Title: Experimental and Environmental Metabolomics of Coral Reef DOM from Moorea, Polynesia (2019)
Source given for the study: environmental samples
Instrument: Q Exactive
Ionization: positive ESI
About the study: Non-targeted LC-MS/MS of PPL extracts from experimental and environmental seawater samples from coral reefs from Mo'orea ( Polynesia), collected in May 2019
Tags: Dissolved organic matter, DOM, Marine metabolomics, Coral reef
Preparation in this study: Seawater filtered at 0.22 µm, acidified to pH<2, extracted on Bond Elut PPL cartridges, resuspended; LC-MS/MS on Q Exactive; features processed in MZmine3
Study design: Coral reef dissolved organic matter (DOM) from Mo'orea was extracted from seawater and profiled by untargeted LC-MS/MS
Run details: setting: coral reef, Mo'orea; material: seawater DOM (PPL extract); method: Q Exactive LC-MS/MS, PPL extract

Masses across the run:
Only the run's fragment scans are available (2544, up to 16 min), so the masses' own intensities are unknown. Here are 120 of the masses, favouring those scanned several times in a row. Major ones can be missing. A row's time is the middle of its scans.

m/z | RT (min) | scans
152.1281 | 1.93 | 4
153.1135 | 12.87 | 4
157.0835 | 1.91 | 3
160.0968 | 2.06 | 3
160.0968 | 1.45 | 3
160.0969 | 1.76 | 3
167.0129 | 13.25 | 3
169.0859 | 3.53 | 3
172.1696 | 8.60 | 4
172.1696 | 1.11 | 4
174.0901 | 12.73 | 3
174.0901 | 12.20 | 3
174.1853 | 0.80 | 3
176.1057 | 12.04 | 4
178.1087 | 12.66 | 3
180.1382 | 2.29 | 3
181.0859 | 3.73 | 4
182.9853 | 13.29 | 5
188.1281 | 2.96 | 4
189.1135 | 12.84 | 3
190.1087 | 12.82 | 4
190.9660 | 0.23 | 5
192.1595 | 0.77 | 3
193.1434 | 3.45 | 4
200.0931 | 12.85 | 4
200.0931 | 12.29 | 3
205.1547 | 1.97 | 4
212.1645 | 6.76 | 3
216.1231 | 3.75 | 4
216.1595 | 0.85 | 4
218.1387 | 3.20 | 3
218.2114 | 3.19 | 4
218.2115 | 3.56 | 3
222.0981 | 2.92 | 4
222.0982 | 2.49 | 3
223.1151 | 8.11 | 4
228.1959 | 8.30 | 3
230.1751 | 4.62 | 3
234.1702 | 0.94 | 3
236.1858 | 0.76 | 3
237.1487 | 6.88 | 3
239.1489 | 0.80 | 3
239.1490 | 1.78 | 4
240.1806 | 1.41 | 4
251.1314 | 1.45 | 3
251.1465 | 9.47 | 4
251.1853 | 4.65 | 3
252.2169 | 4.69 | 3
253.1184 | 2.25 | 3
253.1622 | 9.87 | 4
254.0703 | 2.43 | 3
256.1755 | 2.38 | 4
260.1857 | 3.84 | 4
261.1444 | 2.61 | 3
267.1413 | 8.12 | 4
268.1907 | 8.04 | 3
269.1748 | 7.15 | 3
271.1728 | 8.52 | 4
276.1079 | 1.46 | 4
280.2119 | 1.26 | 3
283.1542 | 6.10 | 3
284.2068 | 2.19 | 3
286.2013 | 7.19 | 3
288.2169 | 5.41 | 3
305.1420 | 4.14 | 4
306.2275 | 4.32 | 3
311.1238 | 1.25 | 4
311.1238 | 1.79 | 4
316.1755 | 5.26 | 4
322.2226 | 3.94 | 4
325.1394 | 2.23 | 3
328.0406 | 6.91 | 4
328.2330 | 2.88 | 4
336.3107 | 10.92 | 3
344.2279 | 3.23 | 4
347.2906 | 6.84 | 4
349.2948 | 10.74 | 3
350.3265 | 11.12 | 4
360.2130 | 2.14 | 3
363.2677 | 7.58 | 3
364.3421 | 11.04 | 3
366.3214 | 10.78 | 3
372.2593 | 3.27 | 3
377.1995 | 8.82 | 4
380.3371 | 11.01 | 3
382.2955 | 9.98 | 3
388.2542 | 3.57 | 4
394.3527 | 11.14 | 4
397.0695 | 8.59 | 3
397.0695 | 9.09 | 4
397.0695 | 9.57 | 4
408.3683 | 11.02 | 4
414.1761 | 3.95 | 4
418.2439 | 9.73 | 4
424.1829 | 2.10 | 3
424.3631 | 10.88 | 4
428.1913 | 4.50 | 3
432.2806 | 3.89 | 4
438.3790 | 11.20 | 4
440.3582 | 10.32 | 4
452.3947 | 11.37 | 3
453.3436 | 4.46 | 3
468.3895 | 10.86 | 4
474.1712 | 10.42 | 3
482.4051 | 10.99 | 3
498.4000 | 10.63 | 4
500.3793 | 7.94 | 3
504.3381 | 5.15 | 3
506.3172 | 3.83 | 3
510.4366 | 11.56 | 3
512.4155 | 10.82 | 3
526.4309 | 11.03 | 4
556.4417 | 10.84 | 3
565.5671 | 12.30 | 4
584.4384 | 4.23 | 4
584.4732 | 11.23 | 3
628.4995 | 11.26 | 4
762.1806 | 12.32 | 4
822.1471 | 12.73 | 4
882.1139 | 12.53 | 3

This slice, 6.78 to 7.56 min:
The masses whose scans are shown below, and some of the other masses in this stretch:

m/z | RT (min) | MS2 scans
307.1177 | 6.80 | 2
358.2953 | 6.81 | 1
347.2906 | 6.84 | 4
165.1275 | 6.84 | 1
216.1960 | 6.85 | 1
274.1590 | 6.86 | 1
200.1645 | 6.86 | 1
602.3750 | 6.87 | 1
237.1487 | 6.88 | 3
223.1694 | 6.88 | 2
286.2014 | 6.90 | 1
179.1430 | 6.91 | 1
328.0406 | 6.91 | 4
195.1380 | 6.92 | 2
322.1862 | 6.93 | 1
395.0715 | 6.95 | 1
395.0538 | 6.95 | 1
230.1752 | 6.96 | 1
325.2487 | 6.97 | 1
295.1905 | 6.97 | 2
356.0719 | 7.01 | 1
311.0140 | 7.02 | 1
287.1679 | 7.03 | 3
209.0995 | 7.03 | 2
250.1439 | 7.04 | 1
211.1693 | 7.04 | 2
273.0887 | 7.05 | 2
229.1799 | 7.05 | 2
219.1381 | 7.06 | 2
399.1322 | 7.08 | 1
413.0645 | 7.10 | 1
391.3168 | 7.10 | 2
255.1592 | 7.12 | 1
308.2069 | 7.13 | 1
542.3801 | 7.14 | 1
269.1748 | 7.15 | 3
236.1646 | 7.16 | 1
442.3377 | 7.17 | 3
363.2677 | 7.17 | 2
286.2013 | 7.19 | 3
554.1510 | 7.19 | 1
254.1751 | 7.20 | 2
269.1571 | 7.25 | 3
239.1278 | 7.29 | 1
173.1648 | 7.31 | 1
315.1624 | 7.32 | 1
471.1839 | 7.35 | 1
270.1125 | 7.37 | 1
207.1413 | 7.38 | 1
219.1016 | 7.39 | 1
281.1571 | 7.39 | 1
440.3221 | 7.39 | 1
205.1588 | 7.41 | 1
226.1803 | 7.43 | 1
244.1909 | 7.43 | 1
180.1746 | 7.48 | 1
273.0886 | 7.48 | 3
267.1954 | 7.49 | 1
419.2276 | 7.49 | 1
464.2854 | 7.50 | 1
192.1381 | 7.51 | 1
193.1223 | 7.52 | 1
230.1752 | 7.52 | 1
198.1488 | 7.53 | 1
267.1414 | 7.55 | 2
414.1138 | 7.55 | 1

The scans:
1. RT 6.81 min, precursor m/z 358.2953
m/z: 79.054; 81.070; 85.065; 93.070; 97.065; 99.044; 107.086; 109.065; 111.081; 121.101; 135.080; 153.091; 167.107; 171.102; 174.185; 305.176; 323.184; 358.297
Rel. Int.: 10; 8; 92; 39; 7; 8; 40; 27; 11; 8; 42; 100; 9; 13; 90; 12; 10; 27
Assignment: Ion formula probably C20H40NO4+. The call may need more than this one scan.
Fragment ions:
79.054 = C6H7+
81.070 = C6H9+
85.065 = C5H9O+
93.070 = C7H9+
97.065 = C6H9O+
99.044 = C5H7O2+
107.086 = C8H11+
109.065 = C7H9O+
111.081 = C7H11O+
121.101 = C9H13+
135.080 = C9H11O+
153.091 = C9H13O2+
167.107 = C10H15O2+
171.102 = C9H15O3+
174.185 = C10H24NO+
358.297 = precursor

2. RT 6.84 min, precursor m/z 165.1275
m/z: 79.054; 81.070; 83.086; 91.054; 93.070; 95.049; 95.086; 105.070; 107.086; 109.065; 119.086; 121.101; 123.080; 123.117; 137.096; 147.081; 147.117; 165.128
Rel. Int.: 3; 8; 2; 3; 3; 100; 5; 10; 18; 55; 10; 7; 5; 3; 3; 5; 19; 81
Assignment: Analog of Cashmeran (CC1C(C)(C)C2=C(C(=O)CCC2)C1(C)C); mass difference -42.0470, -C3H6. 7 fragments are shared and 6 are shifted. Formula C11H16O, [M+H]+. Treat the relationship as a lead only.
Fragment ions:
79.054 = C6H7+ (C5H10O lost)
81.070 = C6H9+ (C5H8O lost)
91.054 = C7H7+ (C4H10O lost)
93.070 = C7H9+ (C4H8O lost)
95.049 = C6H7O+ (C5H10 lost)
95.086 = C7H11+ (C4H6O lost)
105.070 = C8H9+ (C3H8O lost)
107.086 = C8H11+ (C3H6O lost)
109.065 = C7H9O+ (C4H8 lost)
119.086 = C9H11+ (C2H6O lost)
121.101 = C9H13+ (C2H4O lost)
123.080 = C8H11O+ (C3H6 lost)
137.096 = C9H13O+ (C2H4 lost)
147.117 = C11H15+ (H2O lost)
165.128 = precursor

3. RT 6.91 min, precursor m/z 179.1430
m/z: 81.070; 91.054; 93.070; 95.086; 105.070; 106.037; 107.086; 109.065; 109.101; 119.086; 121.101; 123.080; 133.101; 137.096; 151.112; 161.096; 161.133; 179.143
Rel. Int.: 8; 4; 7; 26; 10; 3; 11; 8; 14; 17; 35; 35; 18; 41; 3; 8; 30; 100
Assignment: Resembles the [M+H-2H2O]+ spectrum of 10-Hydroxydecanoic acid (O=C(O)CCCCCCCCCO, m/z 153.1274); the precursor differs by +C2H2. (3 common, 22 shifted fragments) Ion formula C12H19O+. Reads as C2H2 more (two carbons and a double bond). The scaffold is a hypothesis.
Fragment ions:
81.070 = C6H9+ (C6H10O lost)
91.054 = C7H7+ (C5H12O lost)
93.070 = C7H9+ (C5H10O lost)
95.086 = C7H11+ (C5H8O lost)
105.070 = C8H9+ (C4H10O lost)
107.086 = C8H11+ (C4H8O lost)
109.065 = C7H9O+ (C5H10 lost)
109.101 = C8H13+ (C4H6O lost)
119.086 = C9H11+ (C3H8O lost)
121.101 = C9H13+ (C3H6O lost)
123.080 = C8H11O+ (C4H8 lost)
133.101 = C10H13+ (C2H6O lost)
137.096 = C9H13O+ (C3H6 lost)
151.112 = C10H15O+ (C2H4 lost)
161.133 = C12H17+ (H2O lost)
179.143 = precursor

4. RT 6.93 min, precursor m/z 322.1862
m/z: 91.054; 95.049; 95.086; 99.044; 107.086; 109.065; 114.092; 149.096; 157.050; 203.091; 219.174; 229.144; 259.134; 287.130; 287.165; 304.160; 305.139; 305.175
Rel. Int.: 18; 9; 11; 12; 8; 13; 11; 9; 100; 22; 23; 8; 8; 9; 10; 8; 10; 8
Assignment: C14H28NO7+; most likely C14H24O7 as [M+NH4]+. No structure assigned. A better scan would help confirm this.
Fragment ions:
91.054 = C7H7+
95.049 = C6H7O+
95.086 = C7H11+
99.044 = C5H7O2+
107.086 = C8H11+
109.065 = C7H9O+
149.096 = C10H13O+
157.050 = C7H9O4+
203.091 = C9H15O5+
229.144 = C12H21O4+ (C2H7NO3 lost)

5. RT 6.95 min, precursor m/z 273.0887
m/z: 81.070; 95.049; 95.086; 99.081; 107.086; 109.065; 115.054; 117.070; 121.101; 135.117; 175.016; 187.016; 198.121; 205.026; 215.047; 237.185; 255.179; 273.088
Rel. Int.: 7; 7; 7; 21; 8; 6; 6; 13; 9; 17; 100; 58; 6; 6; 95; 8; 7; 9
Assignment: Ion formula probably C14H18KO3+. Another ion of the same compound would help confirm this.
Fragment ions:
81.070 = C6H9+
95.049 = C6H7O+
95.086 = C7H11+
99.081 = C6H11O+
107.086 = C8H11+
109.065 = C7H9O+
115.054 = C9H7+
117.070 = C9H9+
121.101 = C9H13+
135.117 = C10H15+
175.016 = C8H8KO2+ (C6H10O lost)
187.016 = C9H8KO2+ (C5H10O lost)
205.026 = C9H10KO3+ (C5H8 lost)
215.047 = C11H12KO2+ (C3H6O lost)
273.088 = precursor

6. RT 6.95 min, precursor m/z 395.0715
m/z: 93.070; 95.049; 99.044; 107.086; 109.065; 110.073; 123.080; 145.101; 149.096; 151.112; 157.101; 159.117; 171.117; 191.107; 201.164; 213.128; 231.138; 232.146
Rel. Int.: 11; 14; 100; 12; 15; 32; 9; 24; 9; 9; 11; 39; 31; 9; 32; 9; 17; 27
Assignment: Low-mass fragments fit 171.117 C13H15+, 159.117 C12H15+, 157.101 C12H13+, 151.112 C10H15O+, 149.096 C10H13O+, 145.101 C11H13+, 123.080 C8H11O+, 109.065 C7H9O+, 107.086 C8H11+, 99.044 C5H7O2+, 95.049 C6H7O+, 93.070 C7H9+. Ranked ion formulas (unconfirmed): C16H20BrN4O3+, score 0.37; C19H20ClO5S+, score 0.14. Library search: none.

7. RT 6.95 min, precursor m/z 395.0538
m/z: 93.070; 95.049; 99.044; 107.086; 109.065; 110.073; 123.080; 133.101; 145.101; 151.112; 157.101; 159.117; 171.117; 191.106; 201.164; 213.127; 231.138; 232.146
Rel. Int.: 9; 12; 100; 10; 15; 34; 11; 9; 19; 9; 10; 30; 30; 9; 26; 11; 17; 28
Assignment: Low-mass fragments fit 171.117 C13H15+, 159.117 C12H15+, 157.101 C12H13+, 151.112 C10H15O+, 145.101 C11H13+, 133.101 C10H13+, 123.080 C8H11O+, 109.065 C7H9O+, 107.086 C8H11+, 99.044 C5H7O2+, 95.049 C6H7O+, 93.070 C7H9+. Formula: undetermined. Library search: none.

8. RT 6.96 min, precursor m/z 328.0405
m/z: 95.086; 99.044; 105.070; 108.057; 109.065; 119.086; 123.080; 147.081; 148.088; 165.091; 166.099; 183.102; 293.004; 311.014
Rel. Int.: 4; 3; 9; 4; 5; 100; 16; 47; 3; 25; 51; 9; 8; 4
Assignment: Low-mass fragments fit 123.080 C8H11O+, 119.086 C9H11+, 109.065 C7H9O+, 105.070 C8H9+. Ranked ion formulas (unconfirmed): C14H15ClNO4S+, score 0.41. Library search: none.

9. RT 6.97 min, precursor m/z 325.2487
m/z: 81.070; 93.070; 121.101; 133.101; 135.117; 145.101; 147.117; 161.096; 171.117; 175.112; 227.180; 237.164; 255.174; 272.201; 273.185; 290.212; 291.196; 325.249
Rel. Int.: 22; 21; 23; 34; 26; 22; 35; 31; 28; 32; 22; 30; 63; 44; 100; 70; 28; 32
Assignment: C18H33N2O3+; most likely C18H32N2O3 as [M+H]+. No structure assigned. A better scan would help confirm this.
Fragment ions:
81.070 = C6H9+
93.070 = C7H9+
121.101 = C9H13+
133.101 = C10H13+
135.117 = C10H15+
145.101 = C11H13+
147.117 = C11H15+
161.096 = C11H13O+
171.117 = C13H15+
175.112 = C12H15O+
227.180 = C17H23+
272.201 = C18H26NO+ (2 H2O + NH3 lost)
290.212 = C18H28NO2+ (H2O + NH3 lost)
325.249 = precursor

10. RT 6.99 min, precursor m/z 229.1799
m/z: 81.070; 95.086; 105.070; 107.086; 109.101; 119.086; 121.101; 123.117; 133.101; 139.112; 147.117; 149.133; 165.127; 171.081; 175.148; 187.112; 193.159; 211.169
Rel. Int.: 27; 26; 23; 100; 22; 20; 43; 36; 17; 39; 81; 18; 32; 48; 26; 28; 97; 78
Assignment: The ion is C13H25O3+.
Fragment ions:
81.070 = C6H9+
95.086 = C7H11+
105.070 = C8H9+
107.086 = C8H11+
109.101 = C8H13+
119.086 = C9H11+
121.101 = C9H13+
123.117 = C9H15+
133.101 = C10H13+
139.112 = C9H15O+ (C4H10O2 lost)
147.117 = C11H15+
149.133 = C11H17+
165.127 = C11H17O+
175.148 = C13H19+ (3 H2O lost)
193.159 = C13H21O+ (2 H2O lost)
211.169 = C13H23O2+ (H2O lost)

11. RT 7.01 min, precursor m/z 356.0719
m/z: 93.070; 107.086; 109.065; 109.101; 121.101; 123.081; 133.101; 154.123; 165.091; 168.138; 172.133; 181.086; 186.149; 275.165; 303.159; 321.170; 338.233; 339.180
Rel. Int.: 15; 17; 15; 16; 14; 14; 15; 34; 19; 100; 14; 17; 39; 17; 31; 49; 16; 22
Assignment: Low-mass fragments fit 154.123 C9H16NO+, 133.101 C10H13+, 123.081 C8H11O+, 121.101 C9H13+, 109.101 C8H13+, 109.065 C7H9O+, 107.086 C8H11+, 93.070 C7H9+. Formula: undetermined. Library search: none.

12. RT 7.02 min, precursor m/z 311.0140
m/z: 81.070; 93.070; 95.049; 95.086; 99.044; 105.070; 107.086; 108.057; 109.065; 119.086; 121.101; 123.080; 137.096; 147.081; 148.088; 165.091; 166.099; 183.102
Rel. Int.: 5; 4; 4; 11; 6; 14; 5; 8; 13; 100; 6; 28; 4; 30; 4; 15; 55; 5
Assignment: Low-mass fragments fit 109.065 C7H9O+, 107.086 C8H11+, 105.070 C8H9+, 99.044 C5H7O2+, 95.086 C7H11+, 81.070 C6H9+. Formula: undetermined. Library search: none.

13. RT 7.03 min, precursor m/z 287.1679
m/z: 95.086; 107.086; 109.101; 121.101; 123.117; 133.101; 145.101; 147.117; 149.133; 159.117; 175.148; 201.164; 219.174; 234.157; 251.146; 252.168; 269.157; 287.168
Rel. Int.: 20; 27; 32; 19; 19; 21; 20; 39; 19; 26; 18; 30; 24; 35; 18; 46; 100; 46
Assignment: Mass differences fit H2O to 269.157, 2 H2O to 251.146. Low-mass fragments fit 149.133 C11H17+, 123.117 C9H15+, 121.101 C9H13+, 109.101 C8H13+, 107.086 C8H11+, 95.086 C7H11+. Formula: undetermined. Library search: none.

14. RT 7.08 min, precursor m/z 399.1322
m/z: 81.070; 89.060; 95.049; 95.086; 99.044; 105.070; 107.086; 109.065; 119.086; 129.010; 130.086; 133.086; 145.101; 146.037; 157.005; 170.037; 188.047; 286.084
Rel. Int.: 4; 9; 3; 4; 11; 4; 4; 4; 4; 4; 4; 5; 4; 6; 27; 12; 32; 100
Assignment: Low-mass fragments fit 99.044 C5H7O2+, 89.060 C4H9O2+. Formula: undetermined. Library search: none.

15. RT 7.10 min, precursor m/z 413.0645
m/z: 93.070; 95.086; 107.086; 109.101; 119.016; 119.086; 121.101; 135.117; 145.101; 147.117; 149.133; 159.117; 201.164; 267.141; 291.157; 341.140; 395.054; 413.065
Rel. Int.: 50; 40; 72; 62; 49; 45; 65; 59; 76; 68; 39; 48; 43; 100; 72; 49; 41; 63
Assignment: Mass differences fit H2O to 395.054. Low-mass fragments fit 159.117 C12H15+, 149.133 C11H17+, 147.117 C11H15+, 145.101 C11H13+, 135.117 C10H15+, 121.101 C9H13+, 119.086 C9H11+, 109.101 C8H13+, 107.086 C8H11+, 95.086 C7H11+, 93.070 C7H9+. Formula: undetermined. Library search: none.

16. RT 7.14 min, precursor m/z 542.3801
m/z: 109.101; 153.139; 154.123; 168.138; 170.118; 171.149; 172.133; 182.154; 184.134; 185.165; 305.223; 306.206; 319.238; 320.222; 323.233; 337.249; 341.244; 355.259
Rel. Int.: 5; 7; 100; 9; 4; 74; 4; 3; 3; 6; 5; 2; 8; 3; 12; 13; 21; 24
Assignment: Ion formula probably C28H52N3O7+.
Fragment ions:
109.101 = C8H13+
153.139 = C9H17N2+
154.123 = C9H16NO+
168.138 = C10H18NO+
171.149 = C9H19N2O+
185.165 = C10H21N2O+
305.223 = C18H29N2O2+
319.238 = C19H31N2O2+
323.233 = C18H31N2O3+
337.249 = C19H33N2O3+
341.244 = C18H33N2O4+
355.259 = C19H35N2O4+

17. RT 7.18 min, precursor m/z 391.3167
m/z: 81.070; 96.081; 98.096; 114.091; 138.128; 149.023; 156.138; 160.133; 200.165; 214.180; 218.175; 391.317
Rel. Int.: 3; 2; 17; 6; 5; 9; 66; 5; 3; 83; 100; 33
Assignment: Ion formula probably C20H43N2O5+. Another ion of the same compound would help confirm this.
Fragment ions:
98.096 = C6H12N+
114.091 = C6H12NO+
138.128 = C9H16N+
156.138 = C9H18NO+
160.133 = C8H18NO2+
214.180 = C12H24NO2+
218.175 = C11H24NO3+
391.317 = precursor

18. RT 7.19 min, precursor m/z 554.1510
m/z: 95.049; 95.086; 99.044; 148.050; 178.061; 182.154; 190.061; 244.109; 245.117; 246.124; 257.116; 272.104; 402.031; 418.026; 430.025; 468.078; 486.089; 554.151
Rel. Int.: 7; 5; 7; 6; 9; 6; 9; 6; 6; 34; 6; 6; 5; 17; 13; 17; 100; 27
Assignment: Mass differences fit C5H8 to 486.089. Low-mass fragments fit 99.044 C5H7O2+, 95.086 C7H11+, 95.049 C6H7O+. Formula: undetermined. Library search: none.

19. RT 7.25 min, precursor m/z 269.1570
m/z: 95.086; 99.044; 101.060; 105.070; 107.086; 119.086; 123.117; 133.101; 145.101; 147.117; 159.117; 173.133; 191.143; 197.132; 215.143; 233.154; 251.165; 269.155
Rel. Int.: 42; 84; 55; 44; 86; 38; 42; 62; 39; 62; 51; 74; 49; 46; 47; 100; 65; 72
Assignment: Ranked ion formulas (unconfirmed): C15H25O2S+, score 0.57. Assuming C15H25O2S+: peaks explained: 233.154 C15H21O2+, 215.143 C15H19O+, 197.132 C15H17+, 191.143 C13H19O+, 173.133 C13H17+, 159.117 C12H15+, 147.117 C11H15+, 145.101 C11H13+, 133.101 C10H13+, 123.117 C9H15+, 119.086 C9H11+, 107.086 C8H11+, 105.070 C8H9+, 101.060 C5H9O2+, 99.044 C5H7O2+, 95.086 C7H11+. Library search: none.

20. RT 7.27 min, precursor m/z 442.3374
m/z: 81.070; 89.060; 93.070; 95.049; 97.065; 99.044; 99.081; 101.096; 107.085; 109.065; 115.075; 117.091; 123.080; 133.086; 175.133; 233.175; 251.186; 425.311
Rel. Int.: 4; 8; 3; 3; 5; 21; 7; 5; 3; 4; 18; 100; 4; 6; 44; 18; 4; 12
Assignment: Likely PPG (7), CC(O)COC(C)COC(C)COC(C)COC(C)COC(C)COC(C)CO (C21H44O8, [M+NH4]+).
Fragment ions:
89.060 = C4H9O2+ (piece *COC(C)CO)
97.065 = C6H9O+
99.044 = C5H7O2+
99.081 = C6H11O+
101.096 = C6H13O+
115.075 = C6H11O2+
117.091 = C6H13O2+
133.086 = C6H13O3+
175.133 = C9H19O3+
233.175 = C12H25O4+
425.311 = C21H45O8+ (NH3 lost)
Candidates for C21H44O8 [M+NH4]+, with the chance of each:
PPG (7), CC(O)COC(C)COC(C)COC(C)COC(C)COC(C)COC(C)CO, p=0.72
CC(O)COCC(C)OCC(C)OCC(C)OCC(C)OCC(C)OCC(C)O, p=0.04
other, p=0.24

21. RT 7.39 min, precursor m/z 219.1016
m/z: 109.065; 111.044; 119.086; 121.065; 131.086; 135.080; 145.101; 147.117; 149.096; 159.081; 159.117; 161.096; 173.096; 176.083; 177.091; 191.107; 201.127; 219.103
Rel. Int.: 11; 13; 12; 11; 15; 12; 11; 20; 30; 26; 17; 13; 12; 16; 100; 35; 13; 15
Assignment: The ion is C13H15O3+.
Fragment ions:
109.065 = C7H9O+
111.044 = C6H7O2+
119.086 = C9H11+
121.065 = C8H9O+ (C5H6O2 lost)
131.086 = C10H11+ (C3H4O3 lost)
135.080 = C9H11O+ (C4H4O2 lost)
145.101 = C11H13+ (C2H2O3 lost)
147.117 = C11H15+ (C2O3 lost)
149.096 = C10H13O+ (C3H2O2 lost)
159.081 = C11H11O+ (C2H4O2 lost)
161.096 = C11H13O+ (C2H2O2 lost)
173.096 = C12H13O+ (CH2O2 lost)
176.083 = C11H12O2+•
177.091 = C11H13O2+ (C2H2O lost)
191.107 = C12H15O2+ (CO lost)
219.103 = precursor

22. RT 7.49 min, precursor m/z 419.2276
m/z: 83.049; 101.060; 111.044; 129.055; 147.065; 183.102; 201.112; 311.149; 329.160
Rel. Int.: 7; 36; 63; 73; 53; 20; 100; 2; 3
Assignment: C20H34O9, [M+H]+: (AA-BD)2 linear or an isomer (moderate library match). O=C(O)CCCCC(=O)OCCCCOC(=O)CCCCC(=O)OCCCCO.
Fragment ions:
83.049 = C5H7O+
101.060 = C5H9O2+
111.044 = C6H7O2+
129.055 = C6H9O3+
147.065 = C6H11O4+
183.102 = C10H15O3+
201.112 = C10H17O4+
329.160 = C16H25O7+ (C4H10O2 lost)

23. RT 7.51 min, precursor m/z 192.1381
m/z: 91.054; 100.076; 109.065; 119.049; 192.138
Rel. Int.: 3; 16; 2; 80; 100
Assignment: Best structure, with high confidence: DEET, CCN(CC)C(=O)c1cccc(C)c1 (C12H17NO, [M+H]+). Likely class: Benzene and substituted derivatives.
Fragment ions:
100.076 = C5H10NO+ (piece *C(=O)N(CC)CC)
119.049 = C8H7O+ (piece *C(=O)c1cccc(C)c1)
192.138 = precursor
Candidates for C12H17NO [M+H]+, with the chance of each:
DEET, CCN(CC)C(=O)c1cccc(C)c1, p=0.94
other, p=0.06

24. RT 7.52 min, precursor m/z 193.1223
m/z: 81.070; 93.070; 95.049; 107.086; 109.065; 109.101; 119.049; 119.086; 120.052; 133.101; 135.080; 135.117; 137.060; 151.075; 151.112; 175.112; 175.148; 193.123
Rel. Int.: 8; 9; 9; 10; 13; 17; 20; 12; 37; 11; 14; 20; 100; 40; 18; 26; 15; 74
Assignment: The ion is C12H17O2+.
Fragment ions:
81.070 = C6H9+
93.070 = C7H9+
95.049 = C6H7O+ (C6H10O lost)
107.086 = C8H11+ (C4H6O2 lost)
109.065 = C7H9O+ (C5H8O lost)
109.101 = C8H13+ (C4H4O2 lost)
119.049 = C8H7O+ (C4H10O lost)
119.086 = C9H11+ (C3H6O2 lost)
133.101 = C10H13+ (C2H4O2 lost)
135.080 = C9H11O+ (C3H6O lost)
135.117 = C10H15+ (C2H2O2 lost)
137.060 = C8H9O2+ (C4H8 lost)
151.075 = C9H11O2+ (C3H6 lost)
151.112 = C10H15O+ (C2H2O lost)
175.112 = C12H15O+ (H2O lost)
193.123 = precursor

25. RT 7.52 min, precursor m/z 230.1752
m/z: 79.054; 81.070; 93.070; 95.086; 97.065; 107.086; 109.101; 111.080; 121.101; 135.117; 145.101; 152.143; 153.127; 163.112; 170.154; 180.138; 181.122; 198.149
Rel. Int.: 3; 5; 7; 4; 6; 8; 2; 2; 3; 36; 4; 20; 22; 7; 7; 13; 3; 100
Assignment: C12H24NO3+; most likely C12H23NO3 as [M+H]+. No structure assigned. Likely class: Fatty Acyls.
Fragment ions:
81.070 = C6H9+
93.070 = C7H9+
95.086 = C7H11+
97.065 = C6H9O+
107.086 = C8H11+
135.117 = C10H15+
152.143 = C10H18N+ (C2H6O3 lost)
153.127 = C10H17O+ (C2H7NO2 lost)
163.112 = C11H15O+
170.154 = C10H20NO+ (C2H4O2 lost)
180.138 = C11H18NO+
198.149 = C11H20NO2+ (CH4O lost)

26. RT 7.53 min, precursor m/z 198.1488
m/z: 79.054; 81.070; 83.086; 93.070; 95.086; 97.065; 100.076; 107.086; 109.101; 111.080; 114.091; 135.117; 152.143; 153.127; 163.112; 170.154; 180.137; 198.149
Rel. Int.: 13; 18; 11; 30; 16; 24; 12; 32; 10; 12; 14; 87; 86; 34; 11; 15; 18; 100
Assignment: The ion is C11H20NO2+.
Fragment ions:
79.054 = C6H7+
81.070 = C6H9+
83.086 = C6H11+
93.070 = C7H9+
95.086 = C7H11+
97.065 = C6H9O+
100.076 = C5H10NO+ (C6H10O lost)
107.086 = C8H11+ (C3H9NO2 lost)
109.101 = C8H13+ (C3H7NO2 lost)
111.080 = C7H11O+ (C4H9NO lost)
114.091 = C6H12NO+ (C5H8O lost)
135.117 = C10H15+ (CH5NO2 lost)
152.143 = C10H18N+ (CH2O2 lost)
153.127 = C10H17O+ (CH3NO lost)
163.112 = C11H15O+ (H2O + NH3 lost)
170.154 = C10H20NO+ (CO lost)
198.149 = precursor

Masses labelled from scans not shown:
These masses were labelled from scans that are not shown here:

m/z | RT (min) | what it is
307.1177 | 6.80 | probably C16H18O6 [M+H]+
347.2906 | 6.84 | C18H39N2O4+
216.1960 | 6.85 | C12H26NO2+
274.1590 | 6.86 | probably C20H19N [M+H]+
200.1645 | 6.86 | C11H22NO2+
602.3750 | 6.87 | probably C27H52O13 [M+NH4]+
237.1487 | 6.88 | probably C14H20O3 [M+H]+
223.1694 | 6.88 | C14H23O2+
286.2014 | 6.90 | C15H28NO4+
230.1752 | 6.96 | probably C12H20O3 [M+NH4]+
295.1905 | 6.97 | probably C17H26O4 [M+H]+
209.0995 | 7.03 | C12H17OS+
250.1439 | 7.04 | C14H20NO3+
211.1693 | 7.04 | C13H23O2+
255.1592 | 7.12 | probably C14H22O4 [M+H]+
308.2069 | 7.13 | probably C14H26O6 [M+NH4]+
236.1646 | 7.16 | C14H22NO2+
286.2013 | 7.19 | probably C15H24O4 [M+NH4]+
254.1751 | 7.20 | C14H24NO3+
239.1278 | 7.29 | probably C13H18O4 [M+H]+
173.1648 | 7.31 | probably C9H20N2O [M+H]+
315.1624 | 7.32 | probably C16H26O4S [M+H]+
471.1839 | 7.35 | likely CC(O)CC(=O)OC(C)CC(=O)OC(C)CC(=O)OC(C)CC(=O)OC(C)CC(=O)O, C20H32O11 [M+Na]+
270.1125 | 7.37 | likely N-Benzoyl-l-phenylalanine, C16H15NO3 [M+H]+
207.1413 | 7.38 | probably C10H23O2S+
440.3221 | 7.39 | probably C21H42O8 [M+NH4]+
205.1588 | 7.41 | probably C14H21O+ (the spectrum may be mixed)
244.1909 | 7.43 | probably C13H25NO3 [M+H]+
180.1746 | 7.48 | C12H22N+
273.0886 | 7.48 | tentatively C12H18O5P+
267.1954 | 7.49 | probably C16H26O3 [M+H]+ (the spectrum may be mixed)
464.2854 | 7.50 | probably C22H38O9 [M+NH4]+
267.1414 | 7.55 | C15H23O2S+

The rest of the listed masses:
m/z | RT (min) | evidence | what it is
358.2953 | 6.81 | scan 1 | tentatively C20H40NO4+
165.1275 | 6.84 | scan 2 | probably C11H16O [M+H]+
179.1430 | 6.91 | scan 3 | C12H19O+
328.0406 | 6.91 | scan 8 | unknown
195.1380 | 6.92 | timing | probably [M+H-H2O]+ of the molecule that gives 230.1752 (C12H20O3)
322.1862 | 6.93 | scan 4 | probably C14H24O7 [M+NH4]+
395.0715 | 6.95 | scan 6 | unknown
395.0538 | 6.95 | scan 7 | unknown
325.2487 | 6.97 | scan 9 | probably C18H32N2O3 [M+H]+
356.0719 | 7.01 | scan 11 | unknown
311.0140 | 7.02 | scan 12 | unknown
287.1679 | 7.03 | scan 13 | unknown
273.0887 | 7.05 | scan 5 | tentatively C14H18KO3+
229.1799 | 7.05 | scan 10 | C13H25O3+
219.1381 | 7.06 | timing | probably [M+H-2H2O]+ of the molecule that gives 255.1592 (C14H22O4)
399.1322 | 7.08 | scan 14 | unknown
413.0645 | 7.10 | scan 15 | unknown
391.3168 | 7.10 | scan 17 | tentatively C20H43N2O5+
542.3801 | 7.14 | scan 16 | tentatively C28H52N3O7+
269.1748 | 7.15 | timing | probably [M+H]+ of the molecule that gives 286.2013 (C15H24O4)
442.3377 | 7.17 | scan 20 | likely PPG (7), C21H44O8 [M+NH4]+, usually a lab contaminant
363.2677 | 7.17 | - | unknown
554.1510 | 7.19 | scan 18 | unknown
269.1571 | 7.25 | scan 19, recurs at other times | unknown (perhaps background, or a peak's tail)
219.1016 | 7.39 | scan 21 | C13H15O3+
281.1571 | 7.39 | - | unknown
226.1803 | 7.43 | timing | probably [M+H-H2O]+ of the molecule that gives 244.1909 (C13H25NO3)
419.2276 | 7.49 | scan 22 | tentatively (AA-BD)2 linear or an isomer, C20H34O9 [M+H]+, usually a lab contaminant
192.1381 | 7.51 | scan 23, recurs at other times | DEET, C12H17NO [M+H]+ (perhaps background, or a peak's tail)
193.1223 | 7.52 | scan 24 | C12H17O2+
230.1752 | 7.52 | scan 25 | probably C12H23NO3 [M+H]+
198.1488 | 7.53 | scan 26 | C11H20NO2+
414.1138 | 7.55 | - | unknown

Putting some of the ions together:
- At 6.96 min, 2 masses probably come from one molecule, C12H20O3: 230.1752 [M+NH4]+ and 195.1380 [M+H-H2O]+.
- At 7.12 min, 2 masses probably come from one molecule, C14H22O4: 255.1592 [M+H]+ and 219.1381 [M+H-2H2O]+.
- At 7.19 min, 2 masses probably come from one molecule, C15H24O4: 286.2013 [M+NH4]+ and 269.1748 [M+H]+.
- At 7.43 min, 2 masses probably come from one molecule, C13H25NO3: 244.1909 [M+H]+ and 226.1803 [M+H-H2O]+.